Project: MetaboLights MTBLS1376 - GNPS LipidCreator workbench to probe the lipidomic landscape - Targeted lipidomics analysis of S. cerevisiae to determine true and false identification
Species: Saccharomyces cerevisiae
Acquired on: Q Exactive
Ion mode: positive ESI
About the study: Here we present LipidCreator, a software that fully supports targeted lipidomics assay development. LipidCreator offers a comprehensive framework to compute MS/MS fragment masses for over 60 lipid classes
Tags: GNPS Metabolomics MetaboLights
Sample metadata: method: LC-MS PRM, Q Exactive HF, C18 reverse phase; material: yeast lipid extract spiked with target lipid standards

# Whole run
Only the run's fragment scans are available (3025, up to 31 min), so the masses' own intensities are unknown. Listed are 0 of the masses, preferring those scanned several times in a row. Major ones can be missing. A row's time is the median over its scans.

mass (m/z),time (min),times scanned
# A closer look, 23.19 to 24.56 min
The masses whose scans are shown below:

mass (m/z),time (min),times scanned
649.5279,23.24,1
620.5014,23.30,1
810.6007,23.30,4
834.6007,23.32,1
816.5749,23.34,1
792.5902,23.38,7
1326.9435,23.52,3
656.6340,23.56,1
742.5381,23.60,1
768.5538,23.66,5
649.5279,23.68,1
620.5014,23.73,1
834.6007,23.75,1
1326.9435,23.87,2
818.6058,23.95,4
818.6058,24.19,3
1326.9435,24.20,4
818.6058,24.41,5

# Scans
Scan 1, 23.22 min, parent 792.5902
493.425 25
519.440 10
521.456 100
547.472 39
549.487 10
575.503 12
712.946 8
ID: Ion formula probably C46H83NO7P+. Another ion of the same compound would help confirm this. Confidence 0.73.
Peak formulas, by exact mass:
  493.425: C31H57O4+
  519.440: C33H59O4+
  521.456: C33H61O4+
  547.472: C35H63O4+
  549.487: C35H65O4+
  575.503: C37H67O4+

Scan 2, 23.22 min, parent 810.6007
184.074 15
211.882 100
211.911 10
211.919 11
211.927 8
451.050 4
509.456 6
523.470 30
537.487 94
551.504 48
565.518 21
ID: Ion formula probably C46H85NO8P+. Confidence 0.75.
Peak formulas, by exact mass:
  509.456: C32H61O4+
  537.487: C34H65O4+
  551.504: C35H67O4+
  565.518: C36H69O4+

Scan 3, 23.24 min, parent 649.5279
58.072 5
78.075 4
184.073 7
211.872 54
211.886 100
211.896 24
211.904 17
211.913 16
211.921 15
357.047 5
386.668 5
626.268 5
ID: Ion formula probably C35H74N2O6P+. A better scan would help confirm this. Much of the strong signal is not assigned to this ion.

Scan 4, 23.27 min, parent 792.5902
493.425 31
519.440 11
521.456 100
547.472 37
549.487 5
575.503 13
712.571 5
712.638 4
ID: Ion formula probably C46H83NO7P+. Another ion of the same compound would help confirm this. Confidence 0.73.
Peak formulas, by exact mass:
  493.425: C31H57O4+
  519.440: C33H59O4+
  521.456: C33H61O4+
  547.472: C35H63O4+
  549.487: C35H65O4+
  575.503: C37H67O4+

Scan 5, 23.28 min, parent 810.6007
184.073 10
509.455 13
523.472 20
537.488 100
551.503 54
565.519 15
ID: C46H85NO8P+; most likely C46H84NO8P as [M+H]+. No structure assigned. Confidence 0.75.
Peak formulas, by exact mass:
  523.472: C33H63O4+
  537.488: C34H65O4+
  551.503: C35H67O4+
  565.519: C36H69O4+

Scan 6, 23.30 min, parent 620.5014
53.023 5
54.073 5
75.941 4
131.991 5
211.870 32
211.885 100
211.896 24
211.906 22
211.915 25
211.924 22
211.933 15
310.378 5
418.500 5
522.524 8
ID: Ion formula probably C34H71NO6P+. A better scan would help confirm this. Much of the strong signal is not assigned to this ion.

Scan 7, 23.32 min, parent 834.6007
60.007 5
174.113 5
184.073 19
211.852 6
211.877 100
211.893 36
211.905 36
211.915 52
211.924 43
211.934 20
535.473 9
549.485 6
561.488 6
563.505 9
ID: Ion formula probably C48H85NO8P+. Much of the strong signal is not assigned to this ion.

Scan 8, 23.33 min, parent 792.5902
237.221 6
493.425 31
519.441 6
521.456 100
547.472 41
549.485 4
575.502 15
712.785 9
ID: Ion formula probably C46H83NO7P+. Another ion of the same compound would help confirm this. Confidence 0.73.
Peak formulas, by exact mass:
  237.221: C16H29O+
  493.425: C31H57O4+
  519.441: C33H59O4+
  521.456: C33H61O4+
  547.472: C35H63O4+

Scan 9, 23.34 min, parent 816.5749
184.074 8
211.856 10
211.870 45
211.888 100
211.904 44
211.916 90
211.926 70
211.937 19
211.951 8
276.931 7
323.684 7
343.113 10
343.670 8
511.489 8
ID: Ion formula probably C44H83NO10P+. This spectrum alone may not be enough to confirm it. Much of the strong signal is not assigned to this ion.

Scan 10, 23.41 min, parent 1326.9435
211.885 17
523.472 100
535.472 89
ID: Ion formula probably C70H138NO17P2+. Much of the strong signal is not assigned to this ion.

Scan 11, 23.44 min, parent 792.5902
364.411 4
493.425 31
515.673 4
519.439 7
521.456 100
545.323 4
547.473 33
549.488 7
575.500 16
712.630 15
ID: Tentatively the lipid PC 38:4 (C46H84NO8P, [M+H-H2O]+). A better scan would help confirm this. Confidence 0.69.
Peak formulas, by exact mass:
  493.425: C31H57O4+
  521.456: C33H61O4+
  547.473: C35H63O4+
  549.488: C35H65O4+

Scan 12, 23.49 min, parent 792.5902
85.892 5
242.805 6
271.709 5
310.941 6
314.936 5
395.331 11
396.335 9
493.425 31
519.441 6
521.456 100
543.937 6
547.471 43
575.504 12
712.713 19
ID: Tentatively the lipid PC 38:4 (C46H84NO8P, [M+H-H2O]+). A better scan would help confirm this. Confidence 0.69.
Peak formulas, by exact mass:
  395.331: C28H43O+
  493.425: C31H57O4+
  519.441: C33H59O4+
  521.456: C33H61O4+
  575.504: C37H67O4+

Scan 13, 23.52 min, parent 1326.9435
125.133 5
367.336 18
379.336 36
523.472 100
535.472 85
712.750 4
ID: Ion formula probably C70H138NO17P2+. Much of the strong signal is not assigned to this ion.

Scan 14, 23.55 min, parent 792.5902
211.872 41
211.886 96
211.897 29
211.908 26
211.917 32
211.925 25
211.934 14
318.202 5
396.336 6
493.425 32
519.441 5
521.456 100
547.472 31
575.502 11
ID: Ion formula probably C46H83NO7P+. A better scan would help confirm this. Much of the strong signal is not assigned to this ion.

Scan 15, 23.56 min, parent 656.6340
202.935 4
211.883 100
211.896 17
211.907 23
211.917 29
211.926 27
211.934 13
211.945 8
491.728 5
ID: Reads as inorganic or metal-containing ion. Confidence 0.80.

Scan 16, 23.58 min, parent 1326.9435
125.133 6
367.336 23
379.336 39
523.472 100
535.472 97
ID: Ion formula probably C70H138NO17P2+. Much of the strong signal is not assigned to this ion.

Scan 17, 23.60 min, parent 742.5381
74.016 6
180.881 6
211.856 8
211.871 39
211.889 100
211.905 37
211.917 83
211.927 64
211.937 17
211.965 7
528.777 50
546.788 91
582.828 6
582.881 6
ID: Ion formula probably C41H77NO8P+. A better scan would help confirm this. Much of the strong signal is not assigned to this ion.

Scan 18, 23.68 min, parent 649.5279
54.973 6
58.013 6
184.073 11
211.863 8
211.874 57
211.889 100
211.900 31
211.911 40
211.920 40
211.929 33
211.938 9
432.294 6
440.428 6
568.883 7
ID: Ion formula probably C35H74N2O6P+. Much of the strong signal is not assigned to this ion.

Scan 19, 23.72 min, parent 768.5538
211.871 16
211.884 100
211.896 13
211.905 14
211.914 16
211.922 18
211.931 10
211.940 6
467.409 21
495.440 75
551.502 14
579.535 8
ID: Ion formula probably C43H79NO8P+. Much of the strong signal is not assigned to this ion.

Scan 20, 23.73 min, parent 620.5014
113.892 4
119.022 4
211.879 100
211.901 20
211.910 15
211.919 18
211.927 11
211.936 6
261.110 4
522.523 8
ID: The ion is C34H71NO6P+. Much of the strong signal is not assigned to this ion.

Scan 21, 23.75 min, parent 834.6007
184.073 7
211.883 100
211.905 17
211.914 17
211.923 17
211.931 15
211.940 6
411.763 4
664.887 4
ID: Ion formula probably C48H85NO8P+. A better scan would help confirm this. Much of the strong signal is not assigned to this ion.

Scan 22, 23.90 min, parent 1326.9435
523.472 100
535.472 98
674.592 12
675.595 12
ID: Ion formula probably C70H138NO17P2+. Much of the strong signal is not assigned to this ion.

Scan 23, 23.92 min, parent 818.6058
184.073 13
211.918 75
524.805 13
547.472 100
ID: Tentatively the lipid PC O-40:7 (C48H84NO7P, [M+H]+). Confidence 0.64.
Peak formulas, by exact mass:
  547.472: C35H63O4+

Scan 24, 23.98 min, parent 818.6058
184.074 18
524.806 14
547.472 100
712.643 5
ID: Likely the lipid PC O-40:7 (C48H84NO7P, [M+H]+). A better scan would help confirm this. Confidence 0.71.
Peak formulas, by exact mass:
  547.472: C35H63O4+

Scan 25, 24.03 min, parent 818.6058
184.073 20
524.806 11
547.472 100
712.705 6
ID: Likely the lipid PC O-40:7 (C48H84NO7P, [M+H]+). A better scan would help confirm this. Confidence 0.71.
Peak formulas, by exact mass:
  547.472: C35H63O4+

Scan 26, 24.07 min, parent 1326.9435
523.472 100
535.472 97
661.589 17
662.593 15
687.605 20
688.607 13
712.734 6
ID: Ion formula probably C70H138NO17P2+. Much of the strong signal is not assigned to this ion.

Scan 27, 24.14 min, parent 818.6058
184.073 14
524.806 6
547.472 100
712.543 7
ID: Likely the lipid PC O-40:7 (C48H84NO7P, [M+H]+). A better scan would help confirm this. Confidence 0.70.
Peak formulas, by exact mass:
  547.472: C35H63O4+
  712.543: C44H75NO4P+

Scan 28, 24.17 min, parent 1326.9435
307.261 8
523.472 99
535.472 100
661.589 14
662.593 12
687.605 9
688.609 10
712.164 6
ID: Ion formula probably C70H138NO17P2+. Much of the strong signal is not assigned to this ion.

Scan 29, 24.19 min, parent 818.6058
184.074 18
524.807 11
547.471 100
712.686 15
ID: Likely the lipid PC O-40:7 (C48H84NO7P, [M+H]+). A better scan would help confirm this. Confidence 0.70.
Peak formulas, by exact mass:
  547.471: C35H63O4+

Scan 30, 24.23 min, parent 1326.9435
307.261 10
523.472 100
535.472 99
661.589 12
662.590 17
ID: Ion formula probably C70H138NO17P2+. Much of the strong signal is not assigned to this ion.

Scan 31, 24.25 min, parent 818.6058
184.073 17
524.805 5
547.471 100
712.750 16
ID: Likely the lipid PC O-40:7 (C48H84NO7P, [M+H]+). A better scan would help confirm this. Confidence 0.70.
Peak formulas, by exact mass:
  547.471: C35H63O4+

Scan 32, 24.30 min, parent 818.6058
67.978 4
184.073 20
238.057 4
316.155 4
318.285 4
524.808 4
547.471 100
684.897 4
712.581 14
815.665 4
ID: Likely the lipid PC O-40:7 (C48H84NO7P, [M+H]+). A better scan would help confirm this. Confidence 0.70.
Peak formulas, by exact mass:
  316.155: C18H22NO4+
  547.471: C35H63O4+
  712.581: C45H79NO3P+

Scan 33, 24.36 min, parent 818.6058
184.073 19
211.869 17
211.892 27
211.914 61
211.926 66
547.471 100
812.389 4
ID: C48H85NO7P+; most likely C48H84NO7P as [M+H]+. No structure assigned. Much of the strong signal is not assigned to this ion.

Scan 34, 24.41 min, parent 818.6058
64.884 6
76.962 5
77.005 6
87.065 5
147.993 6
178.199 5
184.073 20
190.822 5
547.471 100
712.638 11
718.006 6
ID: Likely the lipid PC O-40:7 (C48H84NO7P, [M+H]+). Confidence 0.74.
Peak formulas, by exact mass:
  547.471: C35H63O4+
  712.638: C47H84O4+•

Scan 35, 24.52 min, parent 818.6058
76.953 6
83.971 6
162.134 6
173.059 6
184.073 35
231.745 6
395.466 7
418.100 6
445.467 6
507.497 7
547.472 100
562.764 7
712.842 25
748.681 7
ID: Tentatively the lipid PC O-40:7 (C48H84NO7P, [M+H]+). A better scan would help confirm this. Confidence 0.69.
Peak formulas, by exact mass:
  173.059: C11H9O2+
  547.472: C35H63O4+

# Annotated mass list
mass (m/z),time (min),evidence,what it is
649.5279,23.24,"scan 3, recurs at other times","tentatively C35H74N2O6P+ (the spectrum may be mixed) (perhaps background, or a peak's tail)"
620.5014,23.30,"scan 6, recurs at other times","tentatively C34H71NO6P+ (the spectrum may be mixed) (perhaps background, or a peak's tail)"
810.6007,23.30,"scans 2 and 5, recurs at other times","probably C46H84NO8P [M+H]+ (perhaps background, or a peak's tail)"
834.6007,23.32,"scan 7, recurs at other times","tentatively C48H85NO8P+ (the spectrum may be mixed) (perhaps background, or a peak's tail)"
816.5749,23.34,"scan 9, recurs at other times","tentatively C44H83NO10P+ (the spectrum may be mixed) (perhaps background, or a peak's tail)"
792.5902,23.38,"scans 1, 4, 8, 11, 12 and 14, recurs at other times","tentatively PC 38:4, C46H84NO8P [M+H-H2O]+ (perhaps background, or a peak's tail)"
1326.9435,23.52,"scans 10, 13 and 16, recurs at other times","tentatively C70H138NO17P2+ (the spectrum may be mixed) (perhaps background, or a peak's tail)"
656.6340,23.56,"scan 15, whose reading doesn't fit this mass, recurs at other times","no label (perhaps background, or a peak's tail)"
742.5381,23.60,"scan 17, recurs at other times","tentatively C41H77NO8P+ (the spectrum may be mixed) (perhaps background, or a peak's tail)"
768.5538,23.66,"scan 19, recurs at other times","tentatively C43H79NO8P+ (the spectrum may be mixed) (perhaps background, or a peak's tail)"
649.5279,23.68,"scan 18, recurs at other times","tentatively C35H74N2O6P+ (the spectrum may be mixed) (perhaps background, or a peak's tail)"
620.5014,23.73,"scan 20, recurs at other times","probably C34H71NO6P+ (the spectrum may be mixed) (perhaps background, or a peak's tail)"
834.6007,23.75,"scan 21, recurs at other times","tentatively C48H85NO8P+ (the spectrum may be mixed) (perhaps background, or a peak's tail)"
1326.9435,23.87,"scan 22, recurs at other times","tentatively C70H138NO17P2+ (the spectrum may be mixed) (perhaps background, or a peak's tail)"
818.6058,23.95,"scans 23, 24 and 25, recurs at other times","likely PC O-40:7, C48H84NO7P [M+H]+ (perhaps background, or a peak's tail)"
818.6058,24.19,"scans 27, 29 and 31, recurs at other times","likely PC O-40:7, C48H84NO7P [M+H]+ (perhaps background, or a peak's tail)"
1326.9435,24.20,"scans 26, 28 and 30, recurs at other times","tentatively C70H138NO17P2+ (the spectrum may be mixed) (perhaps background, or a peak's tail)"
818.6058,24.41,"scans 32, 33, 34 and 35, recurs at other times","likely PC O-40:7, C48H84NO7P [M+H]+ (perhaps background, or a peak's tail)"